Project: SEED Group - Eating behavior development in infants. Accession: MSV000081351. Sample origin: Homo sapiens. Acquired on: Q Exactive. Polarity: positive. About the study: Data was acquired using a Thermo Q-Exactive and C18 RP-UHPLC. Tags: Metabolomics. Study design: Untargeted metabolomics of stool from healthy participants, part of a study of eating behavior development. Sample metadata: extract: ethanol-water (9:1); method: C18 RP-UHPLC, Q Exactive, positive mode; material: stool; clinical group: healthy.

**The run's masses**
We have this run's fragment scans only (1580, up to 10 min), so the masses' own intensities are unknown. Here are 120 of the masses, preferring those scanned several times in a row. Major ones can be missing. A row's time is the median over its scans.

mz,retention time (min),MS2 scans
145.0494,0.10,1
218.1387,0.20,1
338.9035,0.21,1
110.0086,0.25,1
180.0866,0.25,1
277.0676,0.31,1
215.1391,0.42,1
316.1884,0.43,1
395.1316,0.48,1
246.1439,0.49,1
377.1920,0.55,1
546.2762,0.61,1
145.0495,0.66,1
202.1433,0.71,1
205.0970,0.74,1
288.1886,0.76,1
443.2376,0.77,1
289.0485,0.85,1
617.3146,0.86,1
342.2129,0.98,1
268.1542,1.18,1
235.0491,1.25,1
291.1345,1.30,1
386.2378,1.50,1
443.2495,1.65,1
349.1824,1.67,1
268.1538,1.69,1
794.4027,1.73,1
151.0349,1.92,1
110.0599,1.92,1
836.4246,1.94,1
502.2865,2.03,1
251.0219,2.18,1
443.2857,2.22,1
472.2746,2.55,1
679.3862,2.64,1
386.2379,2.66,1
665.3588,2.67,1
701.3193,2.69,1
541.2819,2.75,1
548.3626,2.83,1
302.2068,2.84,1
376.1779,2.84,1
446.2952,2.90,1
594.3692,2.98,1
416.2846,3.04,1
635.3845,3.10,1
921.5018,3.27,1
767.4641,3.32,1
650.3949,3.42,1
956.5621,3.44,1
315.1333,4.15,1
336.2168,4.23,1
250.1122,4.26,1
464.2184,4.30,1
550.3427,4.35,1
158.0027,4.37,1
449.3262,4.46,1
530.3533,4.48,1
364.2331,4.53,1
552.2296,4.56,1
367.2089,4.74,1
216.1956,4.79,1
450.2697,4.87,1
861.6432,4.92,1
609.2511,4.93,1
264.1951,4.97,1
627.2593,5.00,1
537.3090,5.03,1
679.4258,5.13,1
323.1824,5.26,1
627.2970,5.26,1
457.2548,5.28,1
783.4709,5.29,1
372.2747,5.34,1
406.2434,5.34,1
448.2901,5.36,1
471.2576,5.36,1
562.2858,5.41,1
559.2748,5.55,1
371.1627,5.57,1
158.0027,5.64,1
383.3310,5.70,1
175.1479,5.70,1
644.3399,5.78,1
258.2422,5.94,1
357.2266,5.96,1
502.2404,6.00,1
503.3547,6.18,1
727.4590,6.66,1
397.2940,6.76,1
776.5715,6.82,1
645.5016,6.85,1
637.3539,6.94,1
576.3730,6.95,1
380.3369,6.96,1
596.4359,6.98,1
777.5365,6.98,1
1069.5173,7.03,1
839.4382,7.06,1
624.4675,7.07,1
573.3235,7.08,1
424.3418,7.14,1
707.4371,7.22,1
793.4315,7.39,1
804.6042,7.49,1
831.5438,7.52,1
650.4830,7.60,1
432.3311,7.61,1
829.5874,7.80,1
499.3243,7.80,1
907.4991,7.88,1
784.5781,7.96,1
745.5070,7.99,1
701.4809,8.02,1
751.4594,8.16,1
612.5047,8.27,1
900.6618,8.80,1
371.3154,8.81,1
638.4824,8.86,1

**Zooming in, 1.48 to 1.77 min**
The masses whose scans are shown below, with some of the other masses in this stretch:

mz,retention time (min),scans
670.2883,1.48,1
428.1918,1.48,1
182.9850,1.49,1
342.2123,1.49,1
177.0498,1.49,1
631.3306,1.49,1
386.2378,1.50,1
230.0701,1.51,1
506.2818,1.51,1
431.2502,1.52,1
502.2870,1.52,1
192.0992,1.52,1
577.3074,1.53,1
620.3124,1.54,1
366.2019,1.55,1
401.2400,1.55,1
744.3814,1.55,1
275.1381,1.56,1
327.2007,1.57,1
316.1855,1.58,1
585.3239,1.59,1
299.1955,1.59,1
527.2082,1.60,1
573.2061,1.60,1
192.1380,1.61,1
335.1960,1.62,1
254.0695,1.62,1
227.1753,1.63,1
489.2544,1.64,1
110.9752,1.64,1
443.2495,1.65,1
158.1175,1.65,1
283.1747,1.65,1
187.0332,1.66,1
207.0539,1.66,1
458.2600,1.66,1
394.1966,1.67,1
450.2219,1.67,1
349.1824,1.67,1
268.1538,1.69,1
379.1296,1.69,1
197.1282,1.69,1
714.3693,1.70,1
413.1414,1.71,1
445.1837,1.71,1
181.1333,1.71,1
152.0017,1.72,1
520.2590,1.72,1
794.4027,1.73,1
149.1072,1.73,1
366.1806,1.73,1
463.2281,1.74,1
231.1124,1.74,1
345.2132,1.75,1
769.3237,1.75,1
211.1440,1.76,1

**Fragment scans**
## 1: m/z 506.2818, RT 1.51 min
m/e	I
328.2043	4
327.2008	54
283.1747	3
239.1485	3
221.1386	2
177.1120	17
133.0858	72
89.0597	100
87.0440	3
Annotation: Likely formula C20H40O13 ([M+NH4]+, ion C20H44NO13+). Likely class: Organooxygen compounds.
Structure candidates for C20H40O13 [M+NH4]+, most likely first: OCCOCCOCCOCCOCCOCCOCCOC1OC(CO)C(O)C(O)C1O (in silico) 20%; not listed 80%
Assigned peaks: m/z 327.2008 C14H31O8+; m/z 177.1120 C8H17O4+; m/z 89.0597 C4H9O2+

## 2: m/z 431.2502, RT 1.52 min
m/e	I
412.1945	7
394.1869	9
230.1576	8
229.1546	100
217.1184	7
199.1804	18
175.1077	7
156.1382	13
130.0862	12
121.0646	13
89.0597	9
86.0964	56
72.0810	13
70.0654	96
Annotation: Ion formula probably C19H35N4O7+. A better scan would help confirm this.
Assigned peaks: m/z 229.1546 C11H21N2O3+; m/z 217.1184 C9H17N2O4+; m/z 199.1804 C11H23N2O+; m/z 175.1077 C7H15N2O3+; m/z 156.1382 C9H18NO+; m/z 130.0862 C6H12NO2+; m/z 121.0646 C8H9O+; m/z 89.0597 C4H9O2+; m/z 86.0964 C5H12N+; m/z 72.0810 C4H10N+; m/z 70.0654 C4H8N+

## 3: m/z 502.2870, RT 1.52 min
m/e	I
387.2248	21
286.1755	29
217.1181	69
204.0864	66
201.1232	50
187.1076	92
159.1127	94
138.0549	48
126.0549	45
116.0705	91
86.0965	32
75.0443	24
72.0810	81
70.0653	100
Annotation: Tentatively CC(C)C(NC(=O)C(N)CO)C(=O)NC(C(=O)NC(C(=O)N1CCCC1C(=O)O)C(C)O)C(C)C or a related isomer (C22H39N5O8, [M+H]+). Likely class: Carboxylic acids and derivatives.
Structure candidates for C22H39N5O8 [M+H]+, most likely first: CC(C)C(NC(=O)C(N)CO)C(=O)NC(C(=O)NC(C(=O)N1CCCC1C(=O)O)C(C)O)C(C)C 15%; not listed 85%
Assigned peaks: m/z 387.2248 C17H31N4O6+; m/z 286.1755 C13H24N3O4+; m/z 217.1181 C9H17N2O4+; m/z 204.0864 C8H14NO5+; m/z 201.1232 C9H17N2O3+; m/z 187.1076 C8H15N2O3+; m/z 159.1127 C7H15N2O2+; m/z 138.0549 C7H8NO2+; m/z 126.0549 C6H8NO2+; m/z 116.0705 C5H10NO2+; m/z 86.0965 C5H12N+; m/z 75.0443 C3H7O2+; m/z 72.0810 C4H10N+; m/z 70.0653 C4H8N+

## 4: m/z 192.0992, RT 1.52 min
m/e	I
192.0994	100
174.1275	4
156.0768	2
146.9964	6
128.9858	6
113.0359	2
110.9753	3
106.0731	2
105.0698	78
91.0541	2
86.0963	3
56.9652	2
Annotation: Composition C9H15NNaO2+; not identified further. Another ion of the same compound would help confirm this.
Assigned peaks: m/z 192.0994 precursor; m/z 105.0698 C8H9+

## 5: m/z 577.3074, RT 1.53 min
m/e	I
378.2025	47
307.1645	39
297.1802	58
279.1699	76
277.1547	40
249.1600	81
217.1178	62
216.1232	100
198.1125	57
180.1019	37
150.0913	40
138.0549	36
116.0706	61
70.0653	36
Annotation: Fragments with one fitting formula: 150.0913 C9H12NO+, 138.0549 C7H8NO2+, 116.0706 C5H10NO2+, 70.0653 C4H8N+. Possible markers: 70.0653 (proline immonium). Ranked ion formulas (unconfirmed): C25H45N4O11+, score 0.14.

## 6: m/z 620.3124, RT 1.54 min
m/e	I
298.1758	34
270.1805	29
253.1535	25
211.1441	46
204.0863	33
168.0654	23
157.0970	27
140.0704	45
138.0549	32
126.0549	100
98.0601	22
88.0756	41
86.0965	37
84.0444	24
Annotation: Fragments with one fitting formula: 168.0654 C8H10NO3+, 157.0970 C7H13N2O2+, 140.0704 C7H10NO2+, 138.0549 C7H8NO2+, 126.0549 C6H8NO2+, 98.0601 C5H8NO+, 88.0756 C4H10NO+, 86.0965 C5H12N+, 84.0444 C4H6NO+. Possible markers: 86.0965 (leucine or isoleucine immonium), 84.0444 (glutamate or glutamine fragment). Ranked ion formulas (unconfirmed): C26H46N5O12+, score 0.13.

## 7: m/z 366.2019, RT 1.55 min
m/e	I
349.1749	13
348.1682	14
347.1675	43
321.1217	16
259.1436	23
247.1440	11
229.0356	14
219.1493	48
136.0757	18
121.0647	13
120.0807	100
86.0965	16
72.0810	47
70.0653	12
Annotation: Tentatively Thr-Phe-Val, CC(C)C(NC(=O)C(Cc1ccccc1)NC(=O)C(N)C(C)O)C(=O)O or a related isomer (C18H27N3O5, [M+H]+).
Assigned peaks: m/z 259.1436 C15H19N2O2+; m/z 247.1440 C14H19N2O2+; m/z 219.1493 C13H19N2O+; m/z 136.0757 C8H10NO+; m/z 121.0647 C8H9O+; m/z 120.0807 C8H10N+; m/z 86.0965 C5H12N+; m/z 72.0810 C4H10N+; m/z 70.0653 C4H8N+

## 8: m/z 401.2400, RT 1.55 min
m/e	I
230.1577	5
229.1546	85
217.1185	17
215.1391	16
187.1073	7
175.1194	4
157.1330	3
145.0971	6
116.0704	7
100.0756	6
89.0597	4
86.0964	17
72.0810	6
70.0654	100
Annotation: Likely formula C18H32N4O6 ([M+H]+, ion C18H33N4O6+).
Assigned peaks: m/z 229.1546 C11H21N2O3+; m/z 217.1185 C9H17N2O4+; m/z 215.1391 C10H19N2O3+; m/z 187.1073 C8H15N2O3+; m/z 145.0971 C6H13N2O2+; m/z 116.0704 C5H10NO2+; m/z 100.0756 C5H10NO+; m/z 86.0964 C5H12N+; m/z 72.0810 C4H10N+; m/z 70.0654 C4H8N+

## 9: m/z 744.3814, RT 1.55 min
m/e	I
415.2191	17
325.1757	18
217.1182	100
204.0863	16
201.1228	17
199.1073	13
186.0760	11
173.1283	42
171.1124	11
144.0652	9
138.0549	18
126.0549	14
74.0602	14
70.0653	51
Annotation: Fragments with one fitting formula: 173.1283 C8H17N2O2+, 144.0652 C6H10NO3+, 138.0549 C7H8NO2+, 126.0549 C6H8NO2+, 74.0602 C3H8NO+, 70.0653 C4H8N+. Possible markers: 70.0653 (proline immonium).

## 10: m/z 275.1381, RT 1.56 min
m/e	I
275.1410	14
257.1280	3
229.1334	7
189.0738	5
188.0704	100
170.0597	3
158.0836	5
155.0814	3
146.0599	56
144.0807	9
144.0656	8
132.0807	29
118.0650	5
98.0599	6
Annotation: Tentatively 3-(1H-indol-3-yl)-2-(2-methylpropanamido)propanoic acid, CC(C)C(=O)NC(Cc1c[nH]c2ccccc12)C(=O)O or a related isomer (C15H18N2O3, [M+H]+). Likely class: Indoles and derivatives.
Assigned peaks: m/z 275.1410 precursor; m/z 229.1334 C14H17N2O+ loss of CH2O2; m/z 188.0704 C11H10NO2+ loss of C4H9NO; m/z 146.0599 C9H8NO+; m/z 144.0807 C10H10N+; m/z 144.0656 C6H10NO3+; m/z 132.0807 C9H10N+; m/z 118.0650 C8H8N+; m/z 98.0599 C5H8NO+

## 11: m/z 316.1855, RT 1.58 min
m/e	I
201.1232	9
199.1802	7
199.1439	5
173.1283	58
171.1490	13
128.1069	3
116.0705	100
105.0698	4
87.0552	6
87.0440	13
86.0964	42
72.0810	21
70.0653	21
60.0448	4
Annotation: Likely formula C14H25N3O5 ([M+H]+, ion C14H26N3O5+). Likely class: Carboxylic acids and derivatives.
Structure candidates for C14H25N3O5 [M+H]+, most likely first: Ser-Ile-Pro, CCC(C)C(NC(=O)C(N)CO)C(=O)N1CCCC1C(=O)O 17%; Ser-Leu-Pro, CC(C)CC(NC(=O)C(N)CO)C(=O)N1CCCC1C(=O)O 5%; Ile-Ser-Pro, CCC(C)C(N)C(=O)NC(CO)C(=O)N1CCCC1C(=O)O 5%; not listed 73%
Assigned peaks: m/z 201.1232 C9H17N2O3+; m/z 199.1802 C11H23N2O+; m/z 199.1439 C10H19N2O2+; m/z 173.1283 C8H17N2O2+; m/z 171.1490 C9H19N2O+; m/z 116.0705 C5H10NO2+; m/z 87.0552 C3H7N2O+; m/z 87.0440 C4H7O2+; m/z 86.0964 C5H12N+; m/z 72.0810 C4H10N+; m/z 70.0653 C4H8N+; m/z 60.0448 C2H6NO+

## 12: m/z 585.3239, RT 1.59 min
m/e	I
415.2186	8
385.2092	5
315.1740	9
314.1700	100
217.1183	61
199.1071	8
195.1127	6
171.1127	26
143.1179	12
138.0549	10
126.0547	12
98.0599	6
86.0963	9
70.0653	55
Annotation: Likely formula C26H44N6O9 ([M+H]+, ion C26H45N6O9+). Likely class: Polypeptides.
Assigned peaks: m/z 415.2186 C18H31N4O7+; m/z 314.1700 C14H24N3O5+; m/z 217.1183 C9H17N2O4+; m/z 199.1071 C9H15N2O3+; m/z 195.1127 C10H15N2O2+; m/z 171.1127 C8H15N2O2+; m/z 143.1179 C7H15N2O+; m/z 138.0549 C7H8NO2+; m/z 126.0547 C6H8NO2+; m/z 98.0599 C5H8NO+; m/z 86.0963 C5H12N+; m/z 70.0653 C4H8N+

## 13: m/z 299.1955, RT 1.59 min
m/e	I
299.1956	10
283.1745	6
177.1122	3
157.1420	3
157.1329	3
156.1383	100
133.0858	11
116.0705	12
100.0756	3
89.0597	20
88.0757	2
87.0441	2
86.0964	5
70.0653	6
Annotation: Ion formula probably C15H27N2O4+. Likely class: Carboxylic acids and derivatives.
Assigned peaks: m/z 299.1956 precursor; m/z 156.1383 C9H18NO+; m/z 116.0705 C5H10NO2+; m/z 86.0964 C5H12N+; m/z 70.0653 C4H8N+

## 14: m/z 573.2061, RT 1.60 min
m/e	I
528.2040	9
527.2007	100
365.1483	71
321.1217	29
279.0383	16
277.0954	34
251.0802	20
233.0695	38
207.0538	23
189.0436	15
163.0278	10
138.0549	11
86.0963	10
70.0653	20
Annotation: Mass differences fit CH2O2 to 527.2007. Fragments with one fitting formula: 138.0549 C7H8NO2+, 86.0963 C5H12N+, 70.0653 C4H8N+. Possible markers: 70.0653 (proline immonium).

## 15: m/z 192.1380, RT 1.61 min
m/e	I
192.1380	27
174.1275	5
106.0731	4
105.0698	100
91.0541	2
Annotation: Composition C12H18NO+; not identified further. Likely class: Benzene and substituted derivatives.
Assigned peaks: m/z 192.1380 precursor; m/z 174.1275 C12H16N+ loss of H2O; m/z 105.0698 C8H9+ loss of C4H9NO

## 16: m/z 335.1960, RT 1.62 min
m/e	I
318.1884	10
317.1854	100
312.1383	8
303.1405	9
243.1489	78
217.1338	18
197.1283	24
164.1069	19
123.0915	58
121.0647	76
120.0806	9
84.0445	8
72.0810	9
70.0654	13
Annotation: Composition C18H27N2O4+; not identified further.
Assigned peaks: m/z 317.1854 C18H25N2O3+ loss of H2O; m/z 243.1489 C15H19N2O+ loss of C3H8O3; m/z 217.1338 C13H17N2O+; m/z 197.1283 C10H17N2O2+; m/z 164.1069 C10H14NO+; m/z 123.0915 C7H11N2+; m/z 121.0647 C8H9O+; m/z 120.0806 C8H10N+; m/z 84.0445 C4H6NO+; m/z 72.0810 C4H10N+; m/z 70.0654 C4H8N+

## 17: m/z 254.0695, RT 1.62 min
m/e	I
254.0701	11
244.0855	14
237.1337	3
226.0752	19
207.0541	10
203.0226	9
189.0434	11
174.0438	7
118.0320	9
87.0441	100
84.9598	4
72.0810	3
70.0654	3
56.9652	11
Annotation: Likely metal adduct ion.

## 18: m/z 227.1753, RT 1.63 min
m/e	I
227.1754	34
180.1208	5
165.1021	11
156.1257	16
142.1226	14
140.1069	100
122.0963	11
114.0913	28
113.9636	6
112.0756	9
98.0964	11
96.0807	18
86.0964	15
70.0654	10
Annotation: Likely formula C12H22N2O2 ([M+H]+, ion C12H23N2O2+).
Assigned peaks: m/z 227.1754 precursor; m/z 165.1021 C9H13N2O+; m/z 142.1226 C8H16NO+ loss of C4H7NO; m/z 140.1069 C8H14NO+ loss of C4H9NO; m/z 122.0963 C8H12N+; m/z 114.0913 C6H12NO+; m/z 112.0756 C6H10NO+; m/z 98.0964 C6H12N+; m/z 96.0807 C6H10N+; m/z 86.0964 C5H12N+; m/z 70.0654 C4H8N+

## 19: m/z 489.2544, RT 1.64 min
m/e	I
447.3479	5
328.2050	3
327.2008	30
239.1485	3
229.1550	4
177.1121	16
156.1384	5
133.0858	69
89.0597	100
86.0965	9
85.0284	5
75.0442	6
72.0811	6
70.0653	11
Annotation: Mass differences fit C6H10O5 to 327.2008. Fragments with one fitting formula: 89.0597 C4H9O2+, 86.0965 C5H12N+, 75.0442 C3H7O2+, 72.0811 C4H10N+, 70.0653 C4H8N+. Possible markers: 89.0597 (polyethylene glycol unit). Ranked ion formulas (unconfirmed): C21H37N4O9+, score 0.16.

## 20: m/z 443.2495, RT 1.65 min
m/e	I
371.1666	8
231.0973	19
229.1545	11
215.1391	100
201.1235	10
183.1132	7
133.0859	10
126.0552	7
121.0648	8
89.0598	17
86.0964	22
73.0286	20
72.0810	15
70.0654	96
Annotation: Likely formula C20H34N4O7 ([M+H]+, ion C20H35N4O7+). Likely class: Polypeptides.
Assigned peaks: m/z 231.0973 C9H15N2O5+; m/z 229.1545 C11H21N2O3+; m/z 215.1391 C10H19N2O3+; m/z 201.1235 C9H17N2O3+; m/z 183.1132 C9H15N2O2+; m/z 126.0552 C6H8NO2+; m/z 121.0648 C8H9O+; m/z 89.0598 C4H9O2+; m/z 86.0964 C5H12N+; m/z 73.0286 C3H5O2+; m/z 72.0810 C4H10N+; m/z 70.0654 C4H8N+

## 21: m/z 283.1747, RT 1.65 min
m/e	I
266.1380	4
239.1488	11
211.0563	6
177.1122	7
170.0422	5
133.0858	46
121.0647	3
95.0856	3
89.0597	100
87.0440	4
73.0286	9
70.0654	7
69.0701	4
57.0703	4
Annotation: [M+H]+ of C12H26O7. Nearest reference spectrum Hexaethylene glycol, C(COCCOCCOCCO)OCCOCCO; the fit is partial, so an isomer is as likely. (Organooxygen compounds).
Assigned peaks: m/z 239.1488 C10H23O6+ loss of C2H4O; m/z 177.1122 C8H17O4+; m/z 89.0597 C4H9O2+; m/z 87.0440 C4H7O2+

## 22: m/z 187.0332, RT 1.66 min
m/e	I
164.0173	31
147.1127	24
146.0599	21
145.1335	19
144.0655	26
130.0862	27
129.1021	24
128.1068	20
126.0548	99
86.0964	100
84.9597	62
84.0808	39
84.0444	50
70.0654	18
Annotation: Fragments with one fitting formula: 84.0444 C4H6NO+. Possible markers: 84.0444 (glutamate or glutamine fragment).

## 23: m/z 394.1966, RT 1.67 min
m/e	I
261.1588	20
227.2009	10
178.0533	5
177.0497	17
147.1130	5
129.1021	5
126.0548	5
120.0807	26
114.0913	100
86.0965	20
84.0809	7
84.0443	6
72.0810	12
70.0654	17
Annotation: Likely formula C19H27N3O6 ([M+H]+, ion C19H28N3O6+). A better scan would help confirm this.
Structure candidates for C19H27N3O6 [M+H]+, most likely first: Val-Phe-Glu, CC(C)C(N)C(=O)NC(Cc1ccccc1)C(=O)NC(CCC(=O)O)C(=O)O 44%; not listed 56%
Assigned peaks: m/z 261.1588 C15H21N2O2+; m/z 177.0497 C5H9N2O5+; m/z 147.1130 C6H15N2O2+; m/z 129.1021 C6H13N2O+; m/z 126.0548 C6H8NO2+; m/z 120.0807 C8H10N+; m/z 114.0913 C6H12NO+; m/z 86.0965 C5H12N+; m/z 84.0809 C5H10N+; m/z 84.0443 C4H6NO+; m/z 72.0810 C4H10N+; m/z 70.0654 C4H8N+

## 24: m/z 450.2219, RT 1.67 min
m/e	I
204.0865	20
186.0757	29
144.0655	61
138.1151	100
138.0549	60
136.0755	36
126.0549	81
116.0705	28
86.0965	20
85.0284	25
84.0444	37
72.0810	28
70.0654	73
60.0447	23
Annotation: Fragments with one fitting formula: 144.0655 C6H10NO3+, 138.0549 C7H8NO2+, 136.0755 C8H10NO+, 126.0549 C6H8NO2+, 116.0705 C5H10NO2+, 86.0965 C5H12N+, 85.0284 C4H5O2+, 84.0444 C4H6NO+, 72.0810 C4H10N+, 70.0654 C4H8N+, 60.0447 C2H6NO+. Possible markers: 136.0755 (tyrosine immonium), 86.0965 (leucine or isoleucine immonium), 84.0444 (glutamate or glutamine fragment). Ranked ion formulas (unconfirmed): C22H32N3O7+, score 0.09.

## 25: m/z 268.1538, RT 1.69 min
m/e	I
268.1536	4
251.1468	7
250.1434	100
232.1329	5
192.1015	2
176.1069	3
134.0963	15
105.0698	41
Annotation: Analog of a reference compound (OCC(O)C(O)C(O)C(CO)NCCc1ccccc1); mass difference -18.0106, -H2O. Ion formula C14H22NO4+. Most simply water lost: an anhydro form, or an in-source dehydration ion of the same compound, position undetermined. Treat the relationship as a lead only.
Assigned peaks: m/z 268.1536 precursor; m/z 250.1434 C14H20NO3+ loss of H2O; m/z 232.1329 C14H18NO2+ loss of 2 H2O; m/z 176.1069 C11H14NO+ loss of C3H8O3; m/z 134.0963 C9H12N+; m/z 105.0698 C8H9+

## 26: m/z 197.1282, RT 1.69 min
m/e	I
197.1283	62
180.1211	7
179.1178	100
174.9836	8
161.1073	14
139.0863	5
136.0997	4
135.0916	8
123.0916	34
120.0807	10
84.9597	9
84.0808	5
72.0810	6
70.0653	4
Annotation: Composition C10H17N2O2+; not identified further.
Assigned peaks: m/z 197.1283 precursor; m/z 179.1178 C10H15N2O+ loss of H2O; m/z 161.1073 C10H13N2+ loss of 2 H2O; m/z 139.0863 C7H11N2O+ loss of C3H6O; m/z 135.0916 C8H11N2+ loss of C2H6O2; m/z 123.0916 C7H11N2+ loss of C3H6O2; m/z 120.0807 C8H10N+ loss of C2H7NO2; m/z 84.0808 C5H10N+; m/z 72.0810 C4H10N+; m/z 70.0653 C4H8N+

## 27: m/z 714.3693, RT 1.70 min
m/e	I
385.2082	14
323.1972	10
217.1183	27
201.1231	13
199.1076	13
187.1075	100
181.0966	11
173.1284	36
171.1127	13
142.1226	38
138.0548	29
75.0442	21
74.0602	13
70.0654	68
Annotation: Fragments with one fitting formula: 173.1284 C8H17N2O2+, 171.1127 C8H15N2O2+, 142.1226 C8H16NO+, 138.0548 C7H8NO2+, 75.0442 C3H7O2+, 74.0602 C3H8NO+, 70.0654 C4H8N+. Possible markers: 70.0654 (proline immonium).

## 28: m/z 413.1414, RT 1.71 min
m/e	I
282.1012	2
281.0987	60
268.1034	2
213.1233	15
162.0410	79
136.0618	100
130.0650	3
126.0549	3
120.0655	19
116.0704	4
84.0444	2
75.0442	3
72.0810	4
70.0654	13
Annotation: Tentative: N6-Threonylcarbamoyladenosine (C15H20N6O8, [M+H]+), CC(O)C(NC(=O)Nc1ncnc2c1ncn2C1OC(CO)C(O)C1O)C(=O)O, or a close isomer. (Purine nucleosides).
Assigned peaks: m/z 281.0987 C10H13N6O4+; m/z 162.0410 C6H4N5O+; m/z 136.0618 C5H6N5+; m/z 120.0655 C4H10NO3+

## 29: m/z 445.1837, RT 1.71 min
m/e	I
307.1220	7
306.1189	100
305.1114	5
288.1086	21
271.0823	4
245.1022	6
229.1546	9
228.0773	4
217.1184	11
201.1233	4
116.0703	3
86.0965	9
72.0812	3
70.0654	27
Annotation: Fragments with one fitting formula: 86.0965 C5H12N+, 70.0654 C4H8N+. Possible markers: 70.0654 (proline immonium).

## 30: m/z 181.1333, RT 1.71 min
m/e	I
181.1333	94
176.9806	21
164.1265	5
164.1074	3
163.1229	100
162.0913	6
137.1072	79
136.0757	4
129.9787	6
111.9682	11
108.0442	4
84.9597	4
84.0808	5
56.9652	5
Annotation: Composition C10H17N2O+; not identified further.
Assigned peaks: m/z 181.1333 precursor; m/z 163.1229 C10H15N2+ loss of H2O; m/z 137.1072 C8H13N2+ loss of C2H4O; m/z 136.0757 C8H10NO+ loss of C2H7N; m/z 108.0442 C6H6NO+ loss of C4H11N; m/z 84.0808 C5H10N+ loss of C5H7NO

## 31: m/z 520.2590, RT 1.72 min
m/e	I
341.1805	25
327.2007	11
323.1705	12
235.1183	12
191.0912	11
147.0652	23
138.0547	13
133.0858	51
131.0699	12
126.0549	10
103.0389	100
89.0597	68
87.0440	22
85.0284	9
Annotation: Fragments with one fitting formula: 138.0547 C7H8NO2+, 126.0549 C6H8NO2+, 103.0389 C4H7O3+, 89.0597 C4H9O2+, 87.0440 C4H7O2+, 85.0284 C4H5O2+. Possible markers: 89.0597 (polyethylene glycol unit). Ranked ion formulas (unconfirmed): C20H42NO14+, score 0.43.

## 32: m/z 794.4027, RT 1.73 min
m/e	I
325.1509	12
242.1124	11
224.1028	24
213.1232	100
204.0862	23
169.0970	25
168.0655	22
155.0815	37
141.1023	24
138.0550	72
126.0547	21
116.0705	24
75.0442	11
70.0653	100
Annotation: Fragments with one fitting formula: 169.0970 C8H13N2O2+, 168.0655 C8H10NO3+, 155.0815 C7H11N2O2+, 141.1023 C7H13N2O+, 138.0550 C7H8NO2+, 126.0547 C6H8NO2+, 116.0705 C5H10NO2+, 75.0442 C3H7O2+, 70.0653 C4H8N+. Possible markers: 70.0653 (proline immonium).

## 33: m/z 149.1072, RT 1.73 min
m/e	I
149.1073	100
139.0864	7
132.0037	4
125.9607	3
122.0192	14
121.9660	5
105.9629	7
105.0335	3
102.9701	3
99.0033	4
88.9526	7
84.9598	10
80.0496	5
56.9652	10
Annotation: Fragments with one fitting formula: 80.0496 C5H6N+.

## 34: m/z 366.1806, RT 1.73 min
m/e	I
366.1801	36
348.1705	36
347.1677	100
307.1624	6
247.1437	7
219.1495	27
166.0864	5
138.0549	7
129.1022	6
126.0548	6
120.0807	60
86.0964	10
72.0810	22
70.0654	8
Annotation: Fragments with one fitting formula: 138.0549 C7H8NO2+, 129.1022 C6H13N2O+, 126.0548 C6H8NO2+, 120.0807 C8H10N+, 86.0964 C5H12N+, 72.0810 C4H10N+, 70.0654 C4H8N+. Possible markers: 120.0807 (phenylalanine immonium).

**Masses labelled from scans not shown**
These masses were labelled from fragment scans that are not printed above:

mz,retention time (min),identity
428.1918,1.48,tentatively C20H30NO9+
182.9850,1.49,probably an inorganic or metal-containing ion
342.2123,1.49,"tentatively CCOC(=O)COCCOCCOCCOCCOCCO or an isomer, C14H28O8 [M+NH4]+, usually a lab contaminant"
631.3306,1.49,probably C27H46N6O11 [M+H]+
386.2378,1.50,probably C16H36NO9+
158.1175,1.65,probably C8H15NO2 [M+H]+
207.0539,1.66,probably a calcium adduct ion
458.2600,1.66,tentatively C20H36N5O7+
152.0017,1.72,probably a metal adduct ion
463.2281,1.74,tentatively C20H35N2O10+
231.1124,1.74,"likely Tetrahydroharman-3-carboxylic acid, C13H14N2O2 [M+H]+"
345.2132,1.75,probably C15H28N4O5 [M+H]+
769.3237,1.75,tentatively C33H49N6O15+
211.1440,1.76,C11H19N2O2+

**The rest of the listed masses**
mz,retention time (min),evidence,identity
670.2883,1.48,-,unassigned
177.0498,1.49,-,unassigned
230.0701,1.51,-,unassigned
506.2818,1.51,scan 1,probably C20H40O13 [M+NH4]+
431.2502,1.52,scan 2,tentatively C19H35N4O7+
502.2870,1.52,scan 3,"tentatively CC(C)C(NC(=O)C(N)CO)C(=O)NC(C(=O)NC(C(=O)N1CCCC1C(=O)O)C(C)O)C(C)C or an isomer, C22H39N5O8 [M+H]+"
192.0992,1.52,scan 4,probably C9H15NNaO2+
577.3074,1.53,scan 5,unassigned
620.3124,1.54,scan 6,unassigned
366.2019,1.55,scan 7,"tentatively Thr-Phe-Val or an isomer, C18H27N3O5 [M+H]+"
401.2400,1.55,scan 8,probably C18H32N4O6 [M+H]+
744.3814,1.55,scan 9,unassigned
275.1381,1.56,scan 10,"tentatively 3-(1H-indol-3-yl)-2-(2-methylpropanamido)propanoic acid or an isomer, C15H18N2O3 [M+H]+"
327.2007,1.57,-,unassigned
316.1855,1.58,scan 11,probably C14H25N3O5 [M+H]+
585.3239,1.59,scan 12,probably C26H44N6O9 [M+H]+
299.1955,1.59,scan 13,tentatively C15H27N2O4+
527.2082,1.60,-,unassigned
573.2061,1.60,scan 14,unassigned
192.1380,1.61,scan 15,C12H18NO+
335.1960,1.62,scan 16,C18H27N2O4+
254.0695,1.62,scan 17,probably a metal adduct ion
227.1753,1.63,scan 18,probably C12H22N2O2 [M+H]+
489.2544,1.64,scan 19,unassigned
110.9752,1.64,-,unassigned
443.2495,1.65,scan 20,probably C20H34N4O7 [M+H]+
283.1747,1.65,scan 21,"tentatively Hexaethylene glycol or an isomer, C12H26O7 [M+H]+, usually a lab contaminant"
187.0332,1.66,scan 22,unassigned
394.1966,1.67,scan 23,probably C19H27N3O6 [M+H]+
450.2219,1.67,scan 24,unassigned
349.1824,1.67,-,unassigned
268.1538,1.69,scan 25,C14H22NO4+
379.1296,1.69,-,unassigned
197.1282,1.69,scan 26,C10H17N2O2+
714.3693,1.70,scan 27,unassigned
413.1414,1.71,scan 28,"tentatively N6-Threonylcarbamoyladenosine or an isomer, C15H20N6O8 [M+H]+"
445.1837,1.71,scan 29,unassigned
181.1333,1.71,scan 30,C10H17N2O+
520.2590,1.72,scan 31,unassigned
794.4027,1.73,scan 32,unassigned
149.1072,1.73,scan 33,unassigned
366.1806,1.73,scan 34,unassigned